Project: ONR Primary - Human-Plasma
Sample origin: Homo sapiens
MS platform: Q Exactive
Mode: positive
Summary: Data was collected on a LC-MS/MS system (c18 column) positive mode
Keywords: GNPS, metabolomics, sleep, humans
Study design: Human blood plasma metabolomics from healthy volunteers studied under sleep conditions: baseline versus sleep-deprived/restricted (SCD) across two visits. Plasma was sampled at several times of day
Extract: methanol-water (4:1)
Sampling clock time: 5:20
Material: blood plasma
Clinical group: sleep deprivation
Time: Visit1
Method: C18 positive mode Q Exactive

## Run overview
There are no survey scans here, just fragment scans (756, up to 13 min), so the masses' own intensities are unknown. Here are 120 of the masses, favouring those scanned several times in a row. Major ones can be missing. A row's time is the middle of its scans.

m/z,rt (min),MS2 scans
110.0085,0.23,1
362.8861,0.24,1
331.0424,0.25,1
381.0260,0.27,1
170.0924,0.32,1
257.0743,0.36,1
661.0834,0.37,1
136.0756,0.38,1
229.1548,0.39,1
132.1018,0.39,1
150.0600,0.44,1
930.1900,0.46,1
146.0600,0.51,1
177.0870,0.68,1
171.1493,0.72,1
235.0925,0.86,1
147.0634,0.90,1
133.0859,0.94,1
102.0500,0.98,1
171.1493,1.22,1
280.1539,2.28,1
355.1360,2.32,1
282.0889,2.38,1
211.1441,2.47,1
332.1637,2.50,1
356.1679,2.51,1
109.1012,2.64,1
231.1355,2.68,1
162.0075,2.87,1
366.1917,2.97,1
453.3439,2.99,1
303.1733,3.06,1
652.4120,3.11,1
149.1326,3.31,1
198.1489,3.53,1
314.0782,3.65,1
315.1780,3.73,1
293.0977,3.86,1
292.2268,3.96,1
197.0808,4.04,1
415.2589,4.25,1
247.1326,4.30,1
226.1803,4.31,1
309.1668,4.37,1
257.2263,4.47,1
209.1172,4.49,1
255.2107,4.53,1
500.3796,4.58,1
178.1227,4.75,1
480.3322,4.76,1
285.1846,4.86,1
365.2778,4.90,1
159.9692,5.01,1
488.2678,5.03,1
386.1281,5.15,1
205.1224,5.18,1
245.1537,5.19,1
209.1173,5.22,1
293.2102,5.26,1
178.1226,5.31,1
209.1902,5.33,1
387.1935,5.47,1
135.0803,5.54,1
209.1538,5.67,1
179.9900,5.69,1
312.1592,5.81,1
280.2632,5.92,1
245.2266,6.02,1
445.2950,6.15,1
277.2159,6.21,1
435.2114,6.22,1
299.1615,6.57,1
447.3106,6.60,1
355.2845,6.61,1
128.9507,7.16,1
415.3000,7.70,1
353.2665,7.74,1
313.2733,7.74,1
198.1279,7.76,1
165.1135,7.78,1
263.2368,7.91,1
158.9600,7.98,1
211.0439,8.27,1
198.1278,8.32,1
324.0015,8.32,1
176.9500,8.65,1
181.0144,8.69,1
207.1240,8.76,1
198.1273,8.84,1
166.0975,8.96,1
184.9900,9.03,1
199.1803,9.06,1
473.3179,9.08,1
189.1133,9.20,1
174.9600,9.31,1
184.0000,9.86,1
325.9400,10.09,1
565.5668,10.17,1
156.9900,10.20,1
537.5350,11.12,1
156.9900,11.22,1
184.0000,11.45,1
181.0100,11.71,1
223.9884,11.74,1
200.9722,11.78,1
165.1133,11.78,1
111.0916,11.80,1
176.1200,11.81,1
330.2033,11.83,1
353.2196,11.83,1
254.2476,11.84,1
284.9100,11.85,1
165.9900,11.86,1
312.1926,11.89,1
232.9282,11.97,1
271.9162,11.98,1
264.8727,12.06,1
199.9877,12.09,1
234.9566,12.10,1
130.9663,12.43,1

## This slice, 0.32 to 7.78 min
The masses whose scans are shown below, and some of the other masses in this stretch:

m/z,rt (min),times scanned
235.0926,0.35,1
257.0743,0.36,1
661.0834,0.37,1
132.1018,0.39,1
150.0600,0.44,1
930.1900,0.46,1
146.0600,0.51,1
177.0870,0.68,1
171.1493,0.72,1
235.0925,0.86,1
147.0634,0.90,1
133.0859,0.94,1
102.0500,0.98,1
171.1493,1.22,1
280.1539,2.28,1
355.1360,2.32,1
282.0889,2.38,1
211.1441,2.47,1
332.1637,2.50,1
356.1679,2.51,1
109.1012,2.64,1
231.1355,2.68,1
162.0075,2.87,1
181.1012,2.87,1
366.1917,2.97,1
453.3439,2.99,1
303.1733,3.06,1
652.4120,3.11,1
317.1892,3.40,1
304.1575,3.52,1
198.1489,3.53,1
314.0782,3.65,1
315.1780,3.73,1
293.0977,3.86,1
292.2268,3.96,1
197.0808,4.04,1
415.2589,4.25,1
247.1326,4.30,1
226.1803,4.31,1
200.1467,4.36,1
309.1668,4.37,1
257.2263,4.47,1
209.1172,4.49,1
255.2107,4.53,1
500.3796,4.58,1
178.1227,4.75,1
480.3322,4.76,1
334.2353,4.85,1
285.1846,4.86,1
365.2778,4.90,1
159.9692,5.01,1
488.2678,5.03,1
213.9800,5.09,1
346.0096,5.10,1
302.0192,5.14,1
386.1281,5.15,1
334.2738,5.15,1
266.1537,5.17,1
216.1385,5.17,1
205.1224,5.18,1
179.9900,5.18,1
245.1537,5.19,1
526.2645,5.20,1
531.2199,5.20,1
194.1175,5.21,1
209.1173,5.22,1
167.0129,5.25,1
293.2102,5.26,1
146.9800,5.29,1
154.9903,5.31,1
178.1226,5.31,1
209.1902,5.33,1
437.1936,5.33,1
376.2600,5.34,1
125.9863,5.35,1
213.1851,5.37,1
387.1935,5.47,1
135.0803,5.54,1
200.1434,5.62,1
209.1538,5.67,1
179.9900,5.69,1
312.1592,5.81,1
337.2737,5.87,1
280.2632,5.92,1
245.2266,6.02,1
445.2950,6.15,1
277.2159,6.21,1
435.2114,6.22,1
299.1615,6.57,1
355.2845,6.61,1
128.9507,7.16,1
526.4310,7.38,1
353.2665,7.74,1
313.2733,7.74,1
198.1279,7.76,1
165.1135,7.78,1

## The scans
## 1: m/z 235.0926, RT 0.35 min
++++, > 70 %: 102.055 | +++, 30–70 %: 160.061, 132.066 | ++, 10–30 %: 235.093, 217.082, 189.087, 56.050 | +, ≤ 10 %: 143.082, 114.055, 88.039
Likely Ethylenediaminetriacetic acid, O=C(O)CNCCN(CC(=O)O)CC(=O)O (C8H14N2O6, [M+H]+). Likely class: Carboxylic acids and derivatives.
Assigned peaks: 56.050: C3H6N+ (C5H9NO6 lost) | 102.055: C4H8NO2+ (C4H7NO4 lost) | 114.055: C5H8NO2+ (C3H7NO4 lost) | 132.066: C5H10NO3+ (C3H5NO3 lost) | 160.061: C6H10NO4+ (C2H5NO2 lost) | 189.087: C7H13N2O4+ (CH2O2 lost) | 217.082: C8H13N2O5+ (H2O lost) | 235.093: C8H15N2O6+ (precursor)
Candidates for C8H14N2O6 [M+H]+, with the chance of each: Ethylenediaminetriacetic acid, O=C(O)CNCCN(CC(=O)O)CC(=O)O (0.71) | other (0.29)

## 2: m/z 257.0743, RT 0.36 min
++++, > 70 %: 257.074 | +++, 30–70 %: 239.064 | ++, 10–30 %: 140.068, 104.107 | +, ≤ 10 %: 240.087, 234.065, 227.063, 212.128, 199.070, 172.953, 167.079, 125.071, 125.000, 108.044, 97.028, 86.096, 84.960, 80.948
Elutes with scan 1, and the two masses fit one molecule, C8H14N2O6, as [M+H]+ there and [M+Na]+ here. The ion is then C8H14N2NaO6+.
Assigned peaks: 86.096: C5H12N+ (C3H2NNaO6 lost) | 97.028: C5H5O2+ (C3H9N2NaO4 lost) | 104.107: C5H14NO+ (C3NNaO5 lost) | 108.044: C6H6NO+ | 125.071: C6H9N2O+ (C2H5NaO5 lost) | 140.068: C5H11NNaO2+ (C3H3NO4 lost) | 167.079: C6H12N2NaO2+ (C2H2O4 lost) | 227.063: C7H12N2NaO5+ (CH2O lost) | 239.064: C8H12N2NaO5+ (H2O lost) | 257.074: C8H14N2NaO6+ (precursor)
Candidates for C8H14N2O6 [M+Na]+, with the chance of each: Ethylenediaminetriacetic acid, O=C(O)CNCCN(CC(=O)O)CC(=O)O (0.43) | other (0.57)

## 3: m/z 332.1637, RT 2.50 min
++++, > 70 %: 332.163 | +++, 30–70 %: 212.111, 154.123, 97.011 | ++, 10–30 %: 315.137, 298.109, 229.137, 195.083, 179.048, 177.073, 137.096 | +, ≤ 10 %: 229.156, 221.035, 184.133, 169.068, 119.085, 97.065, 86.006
Level 4: C14H25N3O4S | [M+H]+.
Assigned peaks: 86.006: C3H4NS+ | 97.011: C5H5S+ | 97.065: C6H9O+ | 119.085: C9H11+ | 137.096: C9H13O+ (C5H13N3O3S lost) | 154.123: C9H16NO+ (C5H10N2O3S lost) | 169.068: C9H13OS+ (C5H13N3O3 lost) | 177.073: C11H13S+ | 184.133: C10H18NO2+ (C4H8N2O2S lost) | 195.083: C9H13N3S+• | 212.111: C11H18NOS+ (C3H8N2O3 lost) | 229.137: C11H21N2OS+ (C3H5NO3 lost) | 315.137: C14H23N2O4S+ (NH3 lost) | 332.163: C14H26N3O4S+ (precursor)

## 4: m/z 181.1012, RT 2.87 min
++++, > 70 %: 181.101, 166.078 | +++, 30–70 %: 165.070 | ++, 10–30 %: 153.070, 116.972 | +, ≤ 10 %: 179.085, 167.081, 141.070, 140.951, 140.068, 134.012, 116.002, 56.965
Ion formula C14H13+; adduct and structure open.
Assigned peaks: 141.070: C11H9+ (C3H4 lost) | 153.070: C12H9+ (C2H4 lost) | 165.070: C13H9+ (CH4 lost) | 166.078: C13H10+• | 181.101: C14H13+ (precursor)

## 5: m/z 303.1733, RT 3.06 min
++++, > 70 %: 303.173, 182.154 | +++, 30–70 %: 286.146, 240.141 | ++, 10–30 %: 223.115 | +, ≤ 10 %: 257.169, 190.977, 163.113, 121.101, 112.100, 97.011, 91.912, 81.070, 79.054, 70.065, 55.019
Tentative composition C14H27N2O3S+.
Assigned peaks: 70.065: C4H8N+ | 79.054: C6H7+ | 81.070: C6H9+ | 97.011: C5H5S+ | 121.101: C9H13+ (C5H14N2O3S lost) | 163.113: C11H15O+ | 182.154: C11H20NO+ (C3H7NO2S lost) | 223.115: C13H19OS+ | 240.141: C13H22NOS+ (CH5NO2 lost) | 286.146: C14H24NO3S+ (NH3 lost) | 303.173: C14H27N2O3S+ (precursor)

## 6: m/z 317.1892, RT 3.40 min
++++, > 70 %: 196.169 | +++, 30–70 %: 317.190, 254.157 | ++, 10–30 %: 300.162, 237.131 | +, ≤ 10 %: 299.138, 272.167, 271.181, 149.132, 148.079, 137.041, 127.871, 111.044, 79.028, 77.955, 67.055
C15H29N2O3S+; most likely C15H28N2O3S as [M+H]+. No structure assigned.
Assigned peaks: 67.055: C5H7+ | 111.044: C6H7O2+ | 137.041: C8H9S+ | 148.079: C6H14NOS+ (C9H15NO2 lost) | 149.132: C11H17+ (C4H12N2O3S lost) | 196.169: C12H22NO+ (C3H7NO2S lost) | 237.131: C14H21OS+ | 254.157: C14H24NOS+ (CH5NO2 lost) | 300.162: C15H26NO3S+ (NH3 lost) | 317.190: C15H29N2O3S+ (precursor)

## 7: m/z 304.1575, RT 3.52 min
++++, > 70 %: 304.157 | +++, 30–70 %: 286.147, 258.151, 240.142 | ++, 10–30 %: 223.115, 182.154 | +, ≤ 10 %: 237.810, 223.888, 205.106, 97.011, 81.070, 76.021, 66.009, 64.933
Tentative composition C14H26NO4S+.
Assigned peaks: 76.021: C2H6NS+ | 81.070: C6H9+ | 97.011: C5H5S+ | 182.154: C11H20NO+ (C3H6O3S lost) | 223.115: C13H19OS+ | 240.142: C13H22NOS+ (CH2O2 + H2O lost) | 258.151: C13H24NO2S+ (CH2O2 lost) | 286.147: C14H24NO3S+ (H2O lost) | 304.157: C14H26NO4S+ (precursor)
Candidates for C14H25NO4S [M+H]+, with the chance of each: O=C(O)CCCCCCCCCC1NC(C(=O)O)CS1 (in silico) (0.18) | other (0.82)

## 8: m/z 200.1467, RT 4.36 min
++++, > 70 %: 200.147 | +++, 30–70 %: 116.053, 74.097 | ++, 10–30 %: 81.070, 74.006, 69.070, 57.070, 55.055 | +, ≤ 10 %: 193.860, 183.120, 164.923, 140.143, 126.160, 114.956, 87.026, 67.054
Ion formula C11H22NS+; adduct and structure open.
Assigned peaks: 55.055: C4H7+ (C7H15NS lost) | 57.070: C4H9+ (C7H13NS lost) | 67.054: C5H7+ (C6H15NS lost) | 69.070: C5H9+ (C6H13NS lost) | 74.006: C2H4NS+ (C9H18 lost) | 74.097: C4H12N+ (C7H10S lost) | 81.070: C6H9+ (C5H13NS lost) | 87.026: C4H7S+ (C7H15N lost) | 116.053: C5H10NS+ (C6H12 lost) | 140.143: C9H18N+ (C2H4S lost) | 183.120: C11H19S+ (NH3 lost) | 200.147: C11H22NS+ (precursor)

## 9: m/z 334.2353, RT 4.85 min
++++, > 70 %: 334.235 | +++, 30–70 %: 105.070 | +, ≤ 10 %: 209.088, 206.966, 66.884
Ion formula C18H33NNaO3+; adduct and structure open. Another ion of the same compound would help confirm this.
Assigned peaks: 105.070: C8H9+ | 334.235: C18H33NNaO3+ (precursor)

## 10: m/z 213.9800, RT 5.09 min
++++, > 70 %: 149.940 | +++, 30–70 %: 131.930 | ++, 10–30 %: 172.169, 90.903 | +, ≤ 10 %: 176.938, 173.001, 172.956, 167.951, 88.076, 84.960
Likely inorganic or metal-containing ion.

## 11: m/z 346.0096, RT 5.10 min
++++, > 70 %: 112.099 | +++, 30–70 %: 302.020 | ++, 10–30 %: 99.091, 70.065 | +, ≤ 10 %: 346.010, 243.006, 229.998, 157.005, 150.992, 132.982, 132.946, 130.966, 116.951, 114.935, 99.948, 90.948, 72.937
Probably not a sample metabolite as such: iron adduct ion, FeC10H14N2O8+.

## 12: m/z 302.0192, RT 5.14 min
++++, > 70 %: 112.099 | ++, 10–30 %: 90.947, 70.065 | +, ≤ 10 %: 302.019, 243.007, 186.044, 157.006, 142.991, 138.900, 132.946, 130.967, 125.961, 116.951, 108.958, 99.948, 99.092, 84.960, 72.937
Low-mass fragments fit 99.092 C5H11N2+, 70.065 C4H8N+. Often a marker: 70.065 (proline immonium); isomers are possible.

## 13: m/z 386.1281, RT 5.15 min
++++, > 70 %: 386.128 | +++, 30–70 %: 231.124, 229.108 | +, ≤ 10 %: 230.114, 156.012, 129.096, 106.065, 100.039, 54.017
C18H20N5O3S+; most likely C18H19N5O3S as [M+H]+. No structure assigned.
Assigned peaks: 100.039: C4H6NO2+ | 106.065: C7H8N+ | 156.012: C6H6NO2S+ | 229.108: C12H13N4O+ (C6H7NO2S lost) | 231.124: C12H15N4O+ (C6H5NO2S lost) | 386.128: C18H20N5O3S+ (precursor)
Candidates for C18H19N5O3S [M+H]+, with the chance of each: Nc1ccc(S(=O)(=O)Nc2nc3ccccc3nc2N2CCOCC2)cc1 (0.11) | other (0.89)

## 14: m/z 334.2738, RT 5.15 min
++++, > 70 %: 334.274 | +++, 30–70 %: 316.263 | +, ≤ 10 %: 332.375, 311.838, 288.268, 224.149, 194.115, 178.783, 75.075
Ion formula C21H36NO2+; adduct and structure open. A better scan would help confirm this.
Assigned peaks: 288.268: C20H34N+ (CH2O2 lost) | 316.263: C21H34NO+ (H2O lost) | 334.274: C21H36NO2+ (precursor)
Candidates for C21H35NO2 [M+H]+, with the chance of each: Preubetain H, CC(O)CCCCCCCC1CC(O)C(Cc2ccccc2)N1C (0.06) | CC(O)C1CCC2C3CCC4N(C)C(=O)CCC4(C)C3CCC12C (0.04) | Preubetain I, CCC(O)CCCCCCC1CC(O)C(Cc2ccccc2)N1C (0.04) | other (0.86)

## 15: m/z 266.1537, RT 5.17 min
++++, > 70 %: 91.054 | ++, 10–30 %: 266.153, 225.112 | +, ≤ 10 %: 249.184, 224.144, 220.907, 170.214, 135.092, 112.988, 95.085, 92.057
Ion formula C18H20NO+; adduct and structure open.
Assigned peaks: 91.054: C7H7+ (C11H13NO lost) | 95.085: C7H11+ (C11H9NO lost) | 224.144: C16H18N+ (C2H2O lost) | 266.153: C18H20NO+ (precursor)

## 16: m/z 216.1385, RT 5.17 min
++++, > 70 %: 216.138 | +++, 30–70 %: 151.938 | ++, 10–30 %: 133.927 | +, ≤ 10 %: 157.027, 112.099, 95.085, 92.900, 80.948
Likely inorganic or metal-containing ion.

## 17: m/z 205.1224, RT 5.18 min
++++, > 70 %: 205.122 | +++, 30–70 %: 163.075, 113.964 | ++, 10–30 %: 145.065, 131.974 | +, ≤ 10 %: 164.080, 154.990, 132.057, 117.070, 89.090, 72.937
Tentative composition C13H17O2+.

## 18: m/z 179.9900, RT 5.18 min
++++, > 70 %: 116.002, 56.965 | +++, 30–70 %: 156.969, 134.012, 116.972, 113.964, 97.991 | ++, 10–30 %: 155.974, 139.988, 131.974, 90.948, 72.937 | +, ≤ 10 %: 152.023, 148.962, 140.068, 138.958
Likely inorganic or metal-containing ion.

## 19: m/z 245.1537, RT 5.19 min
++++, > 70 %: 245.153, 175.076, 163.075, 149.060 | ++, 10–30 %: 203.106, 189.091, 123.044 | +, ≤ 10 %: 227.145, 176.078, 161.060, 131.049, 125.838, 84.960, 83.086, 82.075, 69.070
Ion formula C16H21O2+; adduct and structure open.
Assigned peaks: 69.070: C5H9+ (C11H12O2 lost) | 83.086: C6H11+ (C10H10O2 lost) | 123.044: C7H7O2+ (C9H14 lost) | 131.049: C9H7O+ (C7H14O lost) | 149.060: C9H9O2+ (C7H12 lost) | 161.060: C10H9O2+ (C6H12 lost) | 163.075: C10H11O2+ (C6H10 lost) | 175.076: C11H11O2+ (C5H10 lost) | 189.091: C12H13O2+ (C4H8 lost) | 203.106: C13H15O2+ (C3H6 lost) | 245.153: C16H21O2+ (precursor)

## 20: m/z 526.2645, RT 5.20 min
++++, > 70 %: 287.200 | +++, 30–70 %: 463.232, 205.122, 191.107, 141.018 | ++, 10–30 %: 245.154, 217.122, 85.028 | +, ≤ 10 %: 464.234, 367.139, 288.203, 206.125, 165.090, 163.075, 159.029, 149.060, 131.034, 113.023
C26H40NO10+; most likely C26H36O10 as [M+NH4]+. No structure assigned.
Assigned peaks: 85.028: C4H5O2+ | 113.023: C5H5O3+ | 131.034: C5H7O4+ | 141.018: C6H5O4+ | 149.060: C9H9O2+ | 159.029: C6H7O5+ | 163.075: C10H11O2+ | 165.090: C10H13O2+ | 191.107: C12H15O2+ | 205.122: C13H17O2+ | 217.122: C14H17O2+ | 245.154: C16H21O2+ | 287.200: C19H27O2+ | 367.139: C18H23O8+ (C8H17NO2 lost) | 463.232: C25H35O8+ (CH5NO2 lost)

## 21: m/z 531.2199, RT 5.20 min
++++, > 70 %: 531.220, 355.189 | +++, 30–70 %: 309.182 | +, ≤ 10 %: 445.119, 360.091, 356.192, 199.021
Appears at about the same time as scan 20, and together they fit one molecule, C26H36O10, as [M+NH4]+ there and [M+Na]+ here. That would make the ion C26H36NaO10+.
Assigned peaks: 199.021: C6H8NaO6+ | 309.182: C19H26NaO2+ | 355.189: C20H28NaO4+ (C6H8O6 lost) | 531.220: C26H36NaO10+ (precursor)

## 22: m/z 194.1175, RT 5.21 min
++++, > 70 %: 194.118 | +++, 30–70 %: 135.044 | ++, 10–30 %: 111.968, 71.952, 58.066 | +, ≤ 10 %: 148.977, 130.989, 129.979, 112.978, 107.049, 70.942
C11H16NO2+; most likely C11H16NO2 as [M]+. No structure assigned.
Assigned peaks: 58.066: C3H8N+ (C8H8O2 lost) | 135.044: C8H7O2+ (C3H9N lost) | 194.118: C11H16NO2+ (precursor)
Candidates for C11H16NO2 [M]+, with the chance of each: (4-carboxyphenyl)methyl-trimethylazanium, C[N+](C)(C)Cc1ccc(C(=O)O)cc1 (0.48) | (3-carboxyphenyl)methyl-trimethylazanium, C[N+](C)(C)Cc1cccc(C(=O)O)c1 (0.03) | other (0.49)

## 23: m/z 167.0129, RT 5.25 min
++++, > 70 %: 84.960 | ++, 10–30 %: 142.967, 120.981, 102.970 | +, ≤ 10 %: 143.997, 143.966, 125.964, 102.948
Likely inorganic or metal-containing ion.

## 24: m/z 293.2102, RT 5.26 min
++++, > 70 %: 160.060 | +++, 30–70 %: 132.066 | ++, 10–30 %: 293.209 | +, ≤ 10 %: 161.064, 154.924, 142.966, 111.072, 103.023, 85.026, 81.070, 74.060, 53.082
Low-mass fragments fit 81.070 C6H9+, 74.060 C3H8NO+.

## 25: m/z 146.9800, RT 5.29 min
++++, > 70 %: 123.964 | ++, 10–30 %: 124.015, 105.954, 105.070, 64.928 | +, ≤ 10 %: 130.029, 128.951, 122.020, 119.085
Likely inorganic or metal-containing ion. A better scan would help confirm this.

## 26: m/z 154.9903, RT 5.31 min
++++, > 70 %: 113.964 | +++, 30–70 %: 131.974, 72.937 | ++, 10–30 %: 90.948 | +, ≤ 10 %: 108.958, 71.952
Likely inorganic or metal-containing ion.

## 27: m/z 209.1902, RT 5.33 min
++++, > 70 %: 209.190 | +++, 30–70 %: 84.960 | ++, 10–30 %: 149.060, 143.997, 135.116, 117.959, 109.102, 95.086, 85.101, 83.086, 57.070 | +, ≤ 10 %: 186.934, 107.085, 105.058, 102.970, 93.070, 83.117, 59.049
Ion formula C14H25O+; adduct and structure open.
Assigned peaks: 57.070: C4H9+ (C10H16O lost) | 59.049: C3H7O+ (C11H18 lost) | 83.086: C6H11+ (C8H14O lost) | 85.101: C6H13+ (C8H12O lost) | 93.070: C7H9+ (C7H16O lost) | 95.086: C7H11+ (C7H14O lost) | 107.085: C8H11+ (C6H14O lost) | 109.102: C8H13+ (C6H12O lost) | 135.116: C10H15+ (C4H10O lost) | 209.190: C14H25O+ (precursor)

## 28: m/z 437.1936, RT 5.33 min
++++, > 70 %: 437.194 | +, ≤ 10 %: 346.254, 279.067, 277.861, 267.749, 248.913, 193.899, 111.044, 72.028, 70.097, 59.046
Ion formula C24H30NaO6+; adduct and structure open. A better scan would help confirm this.

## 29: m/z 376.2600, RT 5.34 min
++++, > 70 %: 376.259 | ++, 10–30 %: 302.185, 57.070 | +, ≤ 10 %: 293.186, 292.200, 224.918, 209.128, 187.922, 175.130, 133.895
Ion formula C21H34N3O3+; adduct and structure open.

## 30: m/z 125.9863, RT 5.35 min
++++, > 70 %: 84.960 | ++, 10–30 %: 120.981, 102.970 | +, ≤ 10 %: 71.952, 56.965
Probably not a sample metabolite as such: calcium adduct ion, CaC3H4NO2+.

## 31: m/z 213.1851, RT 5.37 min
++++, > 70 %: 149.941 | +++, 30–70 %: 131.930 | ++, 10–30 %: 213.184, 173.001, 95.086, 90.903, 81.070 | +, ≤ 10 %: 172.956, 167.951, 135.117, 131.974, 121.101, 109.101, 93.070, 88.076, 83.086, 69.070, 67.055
C13H25O2+; most likely C13H24O2 as [M+H]+. No structure assigned. Some main peaks are unassigned, so the spectrum may be mixed.

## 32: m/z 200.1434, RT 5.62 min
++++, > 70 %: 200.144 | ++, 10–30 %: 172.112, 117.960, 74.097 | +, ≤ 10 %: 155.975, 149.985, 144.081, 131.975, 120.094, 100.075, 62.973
Ion formula C14H18N+; adduct and structure open.
Assigned peaks: 74.097: C4H12N+ (C10H6 lost) | 120.094: C9H12+• | 144.081: C10H10N+ (C4H8 lost) | 172.112: C12H14N+ (C2H4 lost) | 200.144: C14H18N+ (precursor)

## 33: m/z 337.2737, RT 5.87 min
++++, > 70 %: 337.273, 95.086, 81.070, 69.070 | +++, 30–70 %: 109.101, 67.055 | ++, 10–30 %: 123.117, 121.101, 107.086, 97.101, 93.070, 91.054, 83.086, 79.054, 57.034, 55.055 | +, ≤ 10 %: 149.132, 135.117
Ion formula C21H37O3+; adduct and structure open.
Assigned peaks: 55.055: C4H7+ | 57.034: C3H5O+ | 67.055: C5H7+ | 69.070: C5H9+ | 79.054: C6H7+ | 81.070: C6H9+ | 83.086: C6H11+ | 91.054: C7H7+ | 93.070: C7H9+ | 95.086: C7H11+ | 97.101: C7H13+ | 107.086: C8H11+ | 109.101: C8H13+ | 121.101: C9H13+ | 123.117: C9H15+ | 135.117: C10H15+ | 149.132: C11H17+ (C10H20O3 lost) | 337.273: C21H37O3+ (precursor)

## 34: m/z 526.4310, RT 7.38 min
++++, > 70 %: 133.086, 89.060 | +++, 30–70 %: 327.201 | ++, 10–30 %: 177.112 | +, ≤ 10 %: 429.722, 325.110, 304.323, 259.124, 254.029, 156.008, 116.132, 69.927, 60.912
C27H60NO8+; most likely C27H56O8 as [M+NH4]+. No structure assigned. Likely class: Organooxygen compounds.
Assigned peaks: 327.201: C14H31O8+ (C13H29N lost)
Candidates for C27H56O8 [M+NH4]+, with the chance of each: CCCCCCCCCCCCCOCCOCCOCCOCCOCCOCCOCCO (0.19) | CCCCCCCCCCCC(C)OCCOCCOCCOCCOCCOCCOCCO (in silico) (0.10) | other (0.71)

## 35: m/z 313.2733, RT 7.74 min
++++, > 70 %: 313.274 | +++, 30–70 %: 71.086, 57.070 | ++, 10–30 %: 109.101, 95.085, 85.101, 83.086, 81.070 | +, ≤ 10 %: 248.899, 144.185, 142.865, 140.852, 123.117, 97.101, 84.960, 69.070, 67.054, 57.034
Ion formula C19H37O3+; adduct and structure open.
Assigned peaks: 57.034: C3H5O+ | 57.070: C4H9+ | 67.054: C5H7+ | 69.070: C5H9+ | 71.086: C5H11+ | 81.070: C6H9+ | 83.086: C6H11+ | 85.101: C6H13+ | 95.085: C7H11+ | 97.101: C7H13+ | 109.101: C8H13+ | 123.117: C9H15+ (C10H22O3 lost) | 313.274: C19H37O3+ (precursor)

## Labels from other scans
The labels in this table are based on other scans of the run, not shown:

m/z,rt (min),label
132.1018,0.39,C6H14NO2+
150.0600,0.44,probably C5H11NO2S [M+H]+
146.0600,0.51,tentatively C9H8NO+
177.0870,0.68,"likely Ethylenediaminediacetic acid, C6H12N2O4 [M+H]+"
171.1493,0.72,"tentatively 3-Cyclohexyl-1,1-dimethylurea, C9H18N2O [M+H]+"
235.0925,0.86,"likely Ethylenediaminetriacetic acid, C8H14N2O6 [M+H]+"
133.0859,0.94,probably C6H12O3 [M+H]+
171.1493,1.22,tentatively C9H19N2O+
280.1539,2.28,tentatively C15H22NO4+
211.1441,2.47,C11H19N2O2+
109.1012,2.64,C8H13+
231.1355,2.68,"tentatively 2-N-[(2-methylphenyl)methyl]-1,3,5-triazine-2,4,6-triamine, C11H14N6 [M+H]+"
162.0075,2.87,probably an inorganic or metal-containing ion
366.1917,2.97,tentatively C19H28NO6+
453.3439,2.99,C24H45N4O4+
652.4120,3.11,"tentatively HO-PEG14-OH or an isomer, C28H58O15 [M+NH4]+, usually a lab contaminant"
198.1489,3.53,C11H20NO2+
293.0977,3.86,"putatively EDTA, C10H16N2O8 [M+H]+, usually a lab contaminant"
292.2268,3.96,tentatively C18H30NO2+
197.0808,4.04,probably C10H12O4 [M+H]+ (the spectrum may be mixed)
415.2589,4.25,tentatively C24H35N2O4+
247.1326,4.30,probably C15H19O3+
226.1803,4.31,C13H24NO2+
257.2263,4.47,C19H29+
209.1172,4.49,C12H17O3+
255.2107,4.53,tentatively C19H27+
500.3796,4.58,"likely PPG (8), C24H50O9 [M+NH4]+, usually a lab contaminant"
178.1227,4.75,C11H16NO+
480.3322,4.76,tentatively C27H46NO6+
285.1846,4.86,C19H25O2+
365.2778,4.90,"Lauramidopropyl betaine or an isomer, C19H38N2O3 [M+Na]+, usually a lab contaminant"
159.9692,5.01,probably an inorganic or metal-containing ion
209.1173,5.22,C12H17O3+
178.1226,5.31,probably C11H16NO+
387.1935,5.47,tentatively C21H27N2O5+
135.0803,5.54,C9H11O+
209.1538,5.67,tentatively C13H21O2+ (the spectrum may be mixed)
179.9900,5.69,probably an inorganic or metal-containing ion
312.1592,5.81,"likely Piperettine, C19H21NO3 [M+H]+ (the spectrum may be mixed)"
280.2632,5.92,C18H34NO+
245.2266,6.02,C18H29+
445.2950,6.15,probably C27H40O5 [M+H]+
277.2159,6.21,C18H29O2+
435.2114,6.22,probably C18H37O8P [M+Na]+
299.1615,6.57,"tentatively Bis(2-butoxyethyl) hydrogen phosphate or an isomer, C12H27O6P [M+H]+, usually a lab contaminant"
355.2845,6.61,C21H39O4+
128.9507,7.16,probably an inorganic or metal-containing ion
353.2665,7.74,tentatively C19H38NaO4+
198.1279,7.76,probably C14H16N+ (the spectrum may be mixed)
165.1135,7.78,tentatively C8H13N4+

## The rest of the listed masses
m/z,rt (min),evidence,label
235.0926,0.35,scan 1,"likely Ethylenediaminetriacetic acid, C8H14N2O6 [M+H]+"
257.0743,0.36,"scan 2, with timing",probably [M+Na]+ of the molecule that gives 235.0926 (likely Ethylenediaminetriacetic acid)
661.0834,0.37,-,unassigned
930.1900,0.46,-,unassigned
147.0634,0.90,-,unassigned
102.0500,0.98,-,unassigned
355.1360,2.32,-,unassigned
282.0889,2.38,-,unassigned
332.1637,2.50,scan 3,probably C14H25N3O4S [M+H]+
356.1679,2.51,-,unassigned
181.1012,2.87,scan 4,C14H13+
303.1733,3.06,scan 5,tentatively C14H27N2O3S+
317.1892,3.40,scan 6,probably C15H28N2O3S [M+H]+
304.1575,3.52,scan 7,tentatively C14H26NO4S+
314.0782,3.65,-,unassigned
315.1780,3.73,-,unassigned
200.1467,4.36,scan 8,C11H22NS+
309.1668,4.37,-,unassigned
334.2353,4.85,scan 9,probably C18H33NNaO3+
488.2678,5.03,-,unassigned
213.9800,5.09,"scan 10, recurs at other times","probably an inorganic or metal-containing ion (perhaps background, or a peak's tail)"
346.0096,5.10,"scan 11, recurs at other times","probably an iron adduct ion (perhaps background, or a peak's tail)"
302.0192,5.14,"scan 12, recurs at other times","unassigned (perhaps background, or a peak's tail)"
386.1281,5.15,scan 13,probably C18H19N5O3S [M+H]+
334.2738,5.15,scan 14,probably C21H36NO2+
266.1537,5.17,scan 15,C18H20NO+
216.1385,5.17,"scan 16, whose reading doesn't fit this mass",unassigned
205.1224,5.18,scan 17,tentatively C13H17O2+
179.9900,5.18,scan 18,probably an inorganic or metal-containing ion
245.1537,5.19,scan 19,C16H21O2+
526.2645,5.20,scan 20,probably C26H36O10 [M+NH4]+
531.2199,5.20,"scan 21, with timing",probably [M+Na]+ of the molecule that gives 526.2645 (C26H36O10)
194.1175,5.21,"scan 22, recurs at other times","probably C11H16NO2 [M]+ (perhaps background, or a peak's tail)"
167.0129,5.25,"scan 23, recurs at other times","probably an inorganic or metal-containing ion (perhaps background, or a peak's tail)"
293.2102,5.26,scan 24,unassigned
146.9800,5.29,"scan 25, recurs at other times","probably an inorganic or metal-containing ion (perhaps background, or a peak's tail)"
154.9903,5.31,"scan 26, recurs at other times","probably an inorganic or metal-containing ion (perhaps background, or a peak's tail)"
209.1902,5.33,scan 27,C14H25O+
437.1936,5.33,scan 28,probably C24H30NaO6+
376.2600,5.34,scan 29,probably C21H34N3O3+
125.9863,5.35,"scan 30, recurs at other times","probably a calcium adduct ion (perhaps background, or a peak's tail)"
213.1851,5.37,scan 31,probably C13H24O2 [M+H]+ (the spectrum may be mixed)
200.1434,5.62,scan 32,C14H18N+
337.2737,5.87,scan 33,C21H37O3+
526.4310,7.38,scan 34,probably C27H56O8 [M+NH4]+
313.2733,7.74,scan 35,C19H37O3+

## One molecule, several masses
- At 0.35 min, 2 masses probably come from one molecule, likely Ethylenediaminetriacetic acid (C8H14N2O6): 235.0926 [M+H]+ and 257.0743 [M+Na]+.
- At 5.20 min, 2 masses probably come from one molecule, C26H36O10: 526.2645 [M+NH4]+ and 531.2199 [M+Na]+.